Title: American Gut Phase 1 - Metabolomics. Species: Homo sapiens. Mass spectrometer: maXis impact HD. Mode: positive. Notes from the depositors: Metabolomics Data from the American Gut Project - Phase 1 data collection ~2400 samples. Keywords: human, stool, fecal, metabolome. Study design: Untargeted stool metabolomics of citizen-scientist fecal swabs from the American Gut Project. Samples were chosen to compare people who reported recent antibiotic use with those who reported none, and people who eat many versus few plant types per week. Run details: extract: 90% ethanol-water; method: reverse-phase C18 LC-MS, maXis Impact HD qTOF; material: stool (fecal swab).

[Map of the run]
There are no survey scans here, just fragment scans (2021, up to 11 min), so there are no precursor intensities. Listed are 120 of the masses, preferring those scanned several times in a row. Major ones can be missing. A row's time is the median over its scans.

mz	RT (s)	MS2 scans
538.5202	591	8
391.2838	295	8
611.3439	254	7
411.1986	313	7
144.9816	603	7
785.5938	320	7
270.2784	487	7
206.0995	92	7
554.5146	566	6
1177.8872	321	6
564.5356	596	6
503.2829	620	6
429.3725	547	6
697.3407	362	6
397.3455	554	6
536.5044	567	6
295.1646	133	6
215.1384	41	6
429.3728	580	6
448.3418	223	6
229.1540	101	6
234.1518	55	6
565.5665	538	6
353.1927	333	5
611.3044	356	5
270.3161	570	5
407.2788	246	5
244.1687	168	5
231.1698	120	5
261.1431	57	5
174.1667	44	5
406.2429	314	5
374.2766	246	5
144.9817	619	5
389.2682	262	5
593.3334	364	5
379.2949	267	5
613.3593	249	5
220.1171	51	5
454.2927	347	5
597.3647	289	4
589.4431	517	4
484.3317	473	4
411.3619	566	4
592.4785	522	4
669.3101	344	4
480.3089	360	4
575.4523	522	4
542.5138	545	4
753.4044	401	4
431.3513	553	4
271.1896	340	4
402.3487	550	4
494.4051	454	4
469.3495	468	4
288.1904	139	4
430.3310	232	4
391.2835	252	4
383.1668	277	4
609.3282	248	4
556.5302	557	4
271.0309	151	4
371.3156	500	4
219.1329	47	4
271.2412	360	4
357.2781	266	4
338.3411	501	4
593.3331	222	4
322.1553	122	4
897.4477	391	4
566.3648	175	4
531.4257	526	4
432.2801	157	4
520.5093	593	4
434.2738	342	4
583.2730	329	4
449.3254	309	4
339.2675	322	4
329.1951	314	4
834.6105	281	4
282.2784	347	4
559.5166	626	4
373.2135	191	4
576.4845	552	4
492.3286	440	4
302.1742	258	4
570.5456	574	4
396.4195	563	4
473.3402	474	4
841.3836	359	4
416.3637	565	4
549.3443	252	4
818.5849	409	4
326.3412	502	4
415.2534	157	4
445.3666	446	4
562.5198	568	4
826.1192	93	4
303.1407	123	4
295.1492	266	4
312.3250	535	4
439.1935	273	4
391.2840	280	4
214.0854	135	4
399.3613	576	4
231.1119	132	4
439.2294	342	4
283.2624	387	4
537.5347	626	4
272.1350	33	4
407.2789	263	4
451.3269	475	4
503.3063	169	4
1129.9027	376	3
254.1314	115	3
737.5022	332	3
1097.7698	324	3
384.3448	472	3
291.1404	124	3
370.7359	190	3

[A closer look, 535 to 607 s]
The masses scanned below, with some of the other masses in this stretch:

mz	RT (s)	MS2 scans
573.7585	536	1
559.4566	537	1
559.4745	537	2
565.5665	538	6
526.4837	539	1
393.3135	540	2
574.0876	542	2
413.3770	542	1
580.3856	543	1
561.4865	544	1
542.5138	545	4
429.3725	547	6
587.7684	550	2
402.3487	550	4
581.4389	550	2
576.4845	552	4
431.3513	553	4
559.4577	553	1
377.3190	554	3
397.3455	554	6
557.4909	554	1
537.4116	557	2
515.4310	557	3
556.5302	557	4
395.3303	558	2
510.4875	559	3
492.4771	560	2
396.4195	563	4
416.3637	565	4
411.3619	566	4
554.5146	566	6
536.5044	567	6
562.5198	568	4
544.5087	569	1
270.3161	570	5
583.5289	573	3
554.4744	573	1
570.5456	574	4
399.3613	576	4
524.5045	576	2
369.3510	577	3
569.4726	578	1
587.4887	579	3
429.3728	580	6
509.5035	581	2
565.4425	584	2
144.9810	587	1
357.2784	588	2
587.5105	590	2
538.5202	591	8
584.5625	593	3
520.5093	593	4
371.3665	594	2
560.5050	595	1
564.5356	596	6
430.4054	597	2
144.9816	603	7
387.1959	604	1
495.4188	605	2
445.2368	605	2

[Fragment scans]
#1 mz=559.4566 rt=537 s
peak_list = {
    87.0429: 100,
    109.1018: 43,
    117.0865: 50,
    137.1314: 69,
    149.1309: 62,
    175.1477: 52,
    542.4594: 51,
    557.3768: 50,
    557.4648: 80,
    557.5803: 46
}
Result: Tentative composition C32H63O7+. This scan alone may not settle the call.

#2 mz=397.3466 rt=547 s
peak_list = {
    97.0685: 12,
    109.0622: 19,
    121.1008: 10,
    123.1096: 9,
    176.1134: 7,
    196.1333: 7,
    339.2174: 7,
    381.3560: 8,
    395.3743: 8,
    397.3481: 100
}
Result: Composition C28H45O+; not identified further. This scan alone may not settle the call.

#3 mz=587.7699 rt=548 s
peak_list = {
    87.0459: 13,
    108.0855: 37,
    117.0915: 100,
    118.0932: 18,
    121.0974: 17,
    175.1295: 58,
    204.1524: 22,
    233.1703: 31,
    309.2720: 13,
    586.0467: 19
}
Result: No confident match or formula.

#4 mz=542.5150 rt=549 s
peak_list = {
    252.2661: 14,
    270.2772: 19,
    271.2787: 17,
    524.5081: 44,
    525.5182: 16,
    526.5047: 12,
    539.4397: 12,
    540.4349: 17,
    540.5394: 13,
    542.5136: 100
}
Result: Tentative composition C33H68NO4+.

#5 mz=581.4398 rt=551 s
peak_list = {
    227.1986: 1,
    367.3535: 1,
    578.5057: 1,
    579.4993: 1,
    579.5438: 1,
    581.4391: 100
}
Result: Tentative composition C32H62NaO7+. This ion alone may not settle the call.

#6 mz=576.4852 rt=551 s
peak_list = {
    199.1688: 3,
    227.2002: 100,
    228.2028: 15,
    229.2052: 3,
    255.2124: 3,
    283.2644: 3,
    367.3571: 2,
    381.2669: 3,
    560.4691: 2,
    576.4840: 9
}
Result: Tentatively CCCCCCCCCCCC(=O)OCCOCCOCCOCCOC(=O)CCCCCCCCCCC or a related isomer (C32H62O7, [M+NH4]+). Estimated probability 0.63. Class: Glycerolipids.
Peaks:
- 227.2002 C14H27O2+
- 576.4840 C32H66NO7+ precursor

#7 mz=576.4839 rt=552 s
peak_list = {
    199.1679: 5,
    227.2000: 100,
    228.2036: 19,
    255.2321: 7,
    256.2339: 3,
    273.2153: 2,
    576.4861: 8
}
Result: Tentatively CCCCCCCCCCCC(=O)OCCOCCOCCOCCOC(=O)CCCCCCCCCCC or a related isomer (C32H62O7, [M+NH4]+). Estimated probability 0.66. Class: Glycerolipids.
Peaks:
- 199.1679 C12H23O2+
- 227.2000 C14H27O2+
- 255.2321 C16H31O2+
- 576.4861 C32H66NO7+ precursor

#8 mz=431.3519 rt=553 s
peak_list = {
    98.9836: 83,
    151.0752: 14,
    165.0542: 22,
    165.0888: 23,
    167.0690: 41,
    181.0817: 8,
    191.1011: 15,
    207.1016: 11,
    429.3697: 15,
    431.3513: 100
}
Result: Tentative composition C28H47O3+. This scan alone may not settle the call.

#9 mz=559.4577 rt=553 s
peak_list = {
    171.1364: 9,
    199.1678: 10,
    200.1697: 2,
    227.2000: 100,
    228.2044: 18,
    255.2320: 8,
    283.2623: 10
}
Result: Elutes with scan 6, and the two masses fit one molecule, C32H62O7, as [M+NH4]+ there and [M+H]+ here. So this ion is probably C32H63O7+.
Candidates for C32H62O7 [M+H]+, with the chance of each:
- CCCCCCCCCCCC(=O)OCCOCCOCCOCCOC(=O)CCCCCCCCCCC: 43%
- none of these: 57%
Peaks:
- 171.1364 C10H19O2+
- 199.1678 C12H23O2+
- 227.2000 C14H27O2+
- 255.2320 C16H31O2+
- 283.2623 C18H35O2+

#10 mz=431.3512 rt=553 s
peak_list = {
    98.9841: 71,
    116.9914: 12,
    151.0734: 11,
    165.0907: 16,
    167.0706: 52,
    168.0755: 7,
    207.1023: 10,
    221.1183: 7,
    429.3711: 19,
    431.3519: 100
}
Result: Tentative composition C28H47O3+. This scan alone may not settle the call.

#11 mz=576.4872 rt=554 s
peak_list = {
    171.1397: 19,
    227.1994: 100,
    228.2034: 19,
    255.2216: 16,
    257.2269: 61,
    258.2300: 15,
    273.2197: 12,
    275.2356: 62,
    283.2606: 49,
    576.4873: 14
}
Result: Tentative composition C32H66NO7+. This scan alone may not settle the call. Estimated probability 0.74.
Peaks:
- 227.1994 C14H27O2+
- 257.2269 C19H29+
- 273.2197 C19H29O+
- 275.2356 C19H31O+
- 283.2606 C18H35O2+
- 576.4873 C32H66NO7+ precursor

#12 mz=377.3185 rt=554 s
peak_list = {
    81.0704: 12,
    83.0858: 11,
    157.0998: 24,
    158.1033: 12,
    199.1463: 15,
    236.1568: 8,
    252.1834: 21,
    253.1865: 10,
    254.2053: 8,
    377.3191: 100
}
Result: Composition C28H41+; not identified further. This scan alone may not settle the call.

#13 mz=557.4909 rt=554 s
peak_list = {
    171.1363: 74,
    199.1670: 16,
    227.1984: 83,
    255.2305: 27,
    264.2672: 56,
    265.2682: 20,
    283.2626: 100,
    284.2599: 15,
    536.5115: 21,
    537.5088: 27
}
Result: Tentative composition C34H67O5+. The selected precursor is its M+2 isotope peak. Estimated probability 0.57.

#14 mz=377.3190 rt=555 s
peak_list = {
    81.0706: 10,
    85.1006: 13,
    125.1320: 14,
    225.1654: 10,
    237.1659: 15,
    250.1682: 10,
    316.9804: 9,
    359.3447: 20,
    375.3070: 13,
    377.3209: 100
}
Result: Composition C28H41+; not identified further. This scan alone may not settle the call.

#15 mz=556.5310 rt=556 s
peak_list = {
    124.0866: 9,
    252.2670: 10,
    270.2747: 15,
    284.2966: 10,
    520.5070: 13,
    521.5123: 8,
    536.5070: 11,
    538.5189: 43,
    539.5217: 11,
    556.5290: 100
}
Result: Tentative composition C34H70NO4+. Estimated probability 0.80. Class: Sphingolipids.
Peaks:
- 252.2670 C17H34N+
- 284.2966 C18H38NO+
- 520.5070 C34H66NO2+ (loss of 2 H2O)
- 538.5189 C34H68NO3+ (loss of H2O)
- 556.5290 C34H70NO4+ precursor

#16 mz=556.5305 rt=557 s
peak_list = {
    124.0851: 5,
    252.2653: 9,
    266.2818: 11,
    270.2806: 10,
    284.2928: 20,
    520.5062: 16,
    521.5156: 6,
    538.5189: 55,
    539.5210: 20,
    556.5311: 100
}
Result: C34H70NO4+; most likely C34H69NO4 as [M+H]+. No structure assigned. Estimated probability 0.96. Class: Sphingolipids.
Peaks:
- 252.2653 C17H34N+
- 266.2818 C18H36N+
- 270.2806 C17H36NO+
- 284.2928 C18H38NO+
- 520.5062 C34H66NO2+ (loss of 2 H2O)
- 538.5189 C34H68NO3+ (loss of H2O)
- 556.5311 C34H70NO4+ precursor

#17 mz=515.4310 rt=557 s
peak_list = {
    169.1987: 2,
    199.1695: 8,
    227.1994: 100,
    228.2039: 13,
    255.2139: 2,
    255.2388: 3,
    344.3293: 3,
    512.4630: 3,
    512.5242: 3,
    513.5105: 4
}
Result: C30H59O6+; most likely C30H58O6 as [M+H]+. No structure assigned. This scan alone may not settle the call. Estimated probability 0.92.
Candidates for C30H58O6 [M+H]+, with the chance of each:
- 2-[2-(2-dodecanoyloxyethoxy)ethoxy]ethyl dodecanoate, CCCCCCCCCCCC(=O)OCCOCCOCCOC(=O)CCCCCCCCCCC: 41%
- none of these: 59%
Peaks:
- 199.1695 C12H23O2+
- 227.1994 C14H27O2+

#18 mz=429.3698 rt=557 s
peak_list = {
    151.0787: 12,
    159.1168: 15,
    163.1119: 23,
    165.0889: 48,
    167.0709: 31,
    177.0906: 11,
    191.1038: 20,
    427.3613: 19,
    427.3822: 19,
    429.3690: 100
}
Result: Tentative composition C29H49O2+.

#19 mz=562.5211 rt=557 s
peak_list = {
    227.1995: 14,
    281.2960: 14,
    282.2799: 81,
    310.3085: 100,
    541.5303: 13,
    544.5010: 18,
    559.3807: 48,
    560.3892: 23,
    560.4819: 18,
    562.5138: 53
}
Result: Composition C36H68NO3+; not identified further. This scan alone may not settle the call. Estimated probability 0.93.
Peaks:
- 227.1995 C14H27O2+
- 282.2799 C18H36NO+
- 310.3085 C20H40NO+
- 562.5138 C36H68NO3+ precursor

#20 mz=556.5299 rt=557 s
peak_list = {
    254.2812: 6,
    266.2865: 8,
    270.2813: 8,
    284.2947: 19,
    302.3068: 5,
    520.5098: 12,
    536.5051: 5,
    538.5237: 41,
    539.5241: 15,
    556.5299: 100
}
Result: Composition C34H70NO4+; not identified further.

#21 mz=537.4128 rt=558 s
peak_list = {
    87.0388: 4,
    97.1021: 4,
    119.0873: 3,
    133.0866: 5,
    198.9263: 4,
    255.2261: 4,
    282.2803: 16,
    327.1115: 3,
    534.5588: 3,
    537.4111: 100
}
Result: Comes out with scan 17, and together they fit one molecule, C30H58O6, as [M+H]+ there and [M+Na]+ here. The ion is then C30H58NaO6+.

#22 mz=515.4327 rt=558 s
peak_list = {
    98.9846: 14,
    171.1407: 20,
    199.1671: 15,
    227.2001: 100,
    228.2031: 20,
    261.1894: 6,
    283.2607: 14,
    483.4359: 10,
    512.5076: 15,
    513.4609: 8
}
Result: Tentative composition C30H59O6+. This scan alone may not settle the call. Estimated probability 0.90.
Candidates for C30H58O6 [M+H]+, with the chance of each:
- 2-[2-(2-dodecanoyloxyethoxy)ethoxy]ethyl dodecanoate, CCCCCCCCCCCC(=O)OCCOCCOCCOC(=O)CCCCCCCCCCC: 11%
- none of these: 89%
Peaks:
- 199.1671 C12H23O2+
- 227.2001 C14H27O2+
- 283.2607 C18H35O2+

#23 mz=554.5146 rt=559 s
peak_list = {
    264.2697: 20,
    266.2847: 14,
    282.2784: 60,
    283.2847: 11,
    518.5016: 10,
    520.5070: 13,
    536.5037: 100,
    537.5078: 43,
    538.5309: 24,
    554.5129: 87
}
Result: Probably Cer 34:1;O3, C34H67NO4, as [M+H]+. Estimated probability 0.74.
Peaks:
- 264.2697 C18H34N+
- 266.2847 C18H36N+
- 282.2784 C18H36NO+
- 536.5037 C34H66NO3+ (loss of H2O)
- 554.5129 C34H68NO4+ precursor

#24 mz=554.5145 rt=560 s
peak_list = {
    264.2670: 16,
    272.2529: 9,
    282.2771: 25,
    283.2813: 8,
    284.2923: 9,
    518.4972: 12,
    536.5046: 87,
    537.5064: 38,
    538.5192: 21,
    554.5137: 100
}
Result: C34H68NO4+; most likely C34H67NO4 as [M+H]+. No structure assigned. Estimated probability 0.88. Class: Sphingolipids.
Peaks:
- 264.2670 C18H34N+
- 282.2771 C18H36NO+
- 284.2923 C18H38NO+
- 536.5046 C34H66NO3+ (loss of H2O)
- 554.5137 C34H68NO4+ precursor

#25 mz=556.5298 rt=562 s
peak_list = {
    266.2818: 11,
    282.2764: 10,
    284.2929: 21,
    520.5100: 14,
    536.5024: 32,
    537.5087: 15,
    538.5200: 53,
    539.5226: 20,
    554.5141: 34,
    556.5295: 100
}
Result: C34H70NO4+; most likely C34H69NO4 as [M+H]+. No structure assigned. Estimated probability 0.99. Class: Sphingolipids.
Peaks:
- 266.2818 C18H36N+
- 282.2764 C18H36NO+
- 284.2929 C18H38NO+
- 520.5100 C34H66NO2+ (loss of 2 H2O)
- 538.5200 C34H68NO3+ (loss of H2O)
- 556.5295 C34H70NO4+ precursor

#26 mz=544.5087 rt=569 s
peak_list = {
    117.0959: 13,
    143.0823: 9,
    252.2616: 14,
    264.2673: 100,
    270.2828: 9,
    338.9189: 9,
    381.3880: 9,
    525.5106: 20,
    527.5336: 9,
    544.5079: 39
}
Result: Tentative composition C36H66NO2+. Estimated probability 0.58.
Peaks:
- 264.2673 C18H34N+
- 544.5079 C36H66NO2+ precursor

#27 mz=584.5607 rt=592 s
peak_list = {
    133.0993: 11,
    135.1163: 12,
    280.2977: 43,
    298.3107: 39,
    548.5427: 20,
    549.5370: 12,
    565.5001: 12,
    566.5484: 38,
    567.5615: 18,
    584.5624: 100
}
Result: Tentative composition C36H74NO4+. Estimated probability 0.85.
Peaks:
- 133.0993 C10H13+
- 135.1163 C10H15+
- 280.2977 C19H38N+
- 298.3107 C19H40NO+
- 548.5427 C36H70NO2+ (loss of 2 H2O)
- 566.5484 C36H72NO3+ (loss of H2O)
- 584.5624 C36H74NO4+ precursor

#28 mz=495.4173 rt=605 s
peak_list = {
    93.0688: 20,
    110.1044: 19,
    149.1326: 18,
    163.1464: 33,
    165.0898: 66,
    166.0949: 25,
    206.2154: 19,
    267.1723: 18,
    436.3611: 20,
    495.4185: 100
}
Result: Small ions: 149.1326 C11H17+.

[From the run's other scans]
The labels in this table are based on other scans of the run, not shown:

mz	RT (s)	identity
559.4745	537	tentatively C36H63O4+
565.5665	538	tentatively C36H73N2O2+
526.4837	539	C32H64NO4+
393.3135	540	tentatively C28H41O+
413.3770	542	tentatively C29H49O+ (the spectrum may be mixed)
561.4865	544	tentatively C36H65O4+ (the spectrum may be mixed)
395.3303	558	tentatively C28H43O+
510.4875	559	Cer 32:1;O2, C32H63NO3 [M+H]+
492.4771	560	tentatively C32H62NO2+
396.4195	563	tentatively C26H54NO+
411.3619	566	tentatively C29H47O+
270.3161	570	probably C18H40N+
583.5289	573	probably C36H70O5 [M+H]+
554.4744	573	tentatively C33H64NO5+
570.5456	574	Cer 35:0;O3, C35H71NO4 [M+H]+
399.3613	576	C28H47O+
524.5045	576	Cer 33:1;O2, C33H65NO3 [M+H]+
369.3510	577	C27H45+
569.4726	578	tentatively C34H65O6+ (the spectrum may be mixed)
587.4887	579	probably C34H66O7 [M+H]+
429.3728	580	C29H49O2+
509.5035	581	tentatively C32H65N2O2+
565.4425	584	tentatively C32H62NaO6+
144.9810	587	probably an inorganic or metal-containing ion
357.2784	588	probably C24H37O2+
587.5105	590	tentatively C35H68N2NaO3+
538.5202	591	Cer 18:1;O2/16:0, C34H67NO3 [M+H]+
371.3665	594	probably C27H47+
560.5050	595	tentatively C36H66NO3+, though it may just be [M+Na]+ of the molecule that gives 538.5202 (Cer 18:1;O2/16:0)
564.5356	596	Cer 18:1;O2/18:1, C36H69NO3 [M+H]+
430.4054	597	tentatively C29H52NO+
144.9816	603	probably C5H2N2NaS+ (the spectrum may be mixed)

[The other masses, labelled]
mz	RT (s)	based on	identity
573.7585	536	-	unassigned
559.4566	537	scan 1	tentatively C32H63O7+
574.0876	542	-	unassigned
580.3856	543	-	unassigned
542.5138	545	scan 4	tentatively C33H68NO4+
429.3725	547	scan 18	tentatively C29H49O2+
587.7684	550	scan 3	unassigned
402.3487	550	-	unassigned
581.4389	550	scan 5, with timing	probably [M+Na]+ of the molecule that gives 576.4845 (C32H62O7), usually a lab contaminant
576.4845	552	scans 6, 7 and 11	tentatively CCCCCCCCCCCC(=O)OCCOCCOCCOCCOC(=O)CCCCCCCCCCC or an isomer, C32H62O7 [M+NH4]+, usually a lab contaminant
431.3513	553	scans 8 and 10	tentatively C28H47O3+
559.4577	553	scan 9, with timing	probably [M+H]+ of the molecule that gives 576.4845 (C32H62O7), usually a lab contaminant
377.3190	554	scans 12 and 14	probably C28H41+
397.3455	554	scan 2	probably C28H45O+
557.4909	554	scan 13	perhaps an isotope peak of C34H67O5+
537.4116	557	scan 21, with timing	probably [M+Na]+ of the molecule that gives 515.4310 (C30H58O6)
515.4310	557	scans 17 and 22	probably C30H58O6 [M+H]+
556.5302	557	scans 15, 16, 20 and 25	probably C34H69NO4 [M+H]+
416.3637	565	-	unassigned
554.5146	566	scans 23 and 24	likely Cer 34:1;O3, C34H67NO4 [M+H]+
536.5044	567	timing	probably [M+H-H2O]+ of the molecule that gives 554.5146 (likely Cer 34:1;O3)
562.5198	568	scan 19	probably C36H68NO3+
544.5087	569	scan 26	tentatively C36H66NO2+
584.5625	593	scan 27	tentatively C36H74NO4+
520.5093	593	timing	probably [M+H-H2O]+ of the molecule that gives 538.5202 (Cer 18:1;O2/16:0)
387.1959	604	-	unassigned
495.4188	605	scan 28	unassigned
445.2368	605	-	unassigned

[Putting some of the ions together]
- At 552 s, 3 masses probably come from one molecule, tentatively CCCCCCCCCCCC(=O)OCCOCCOCCOCCOC(=O)CCCCCCCCCCC or an isomer (C32H62O7), usually a lab contaminant: 576.4845 [M+NH4]+, 559.4577 [M+H]+ and 581.4389 [M+Na]+.
- At 557 s, 2 masses probably come from one molecule, C30H58O6: 515.4310 [M+H]+ and 537.4116 [M+Na]+.
- At 566 s, 2 masses probably come from one molecule, likely Cer 34:1;O3 (C34H67NO4): 554.5146 [M+H]+ and 536.5044 [M+H-H2O]+.
- At 591 s, 2 masses probably come from one molecule, Cer 18:1;O2/16:0 (C34H67NO3): 538.5202 [M+H]+ and 520.5093 [M+H-H2O]+.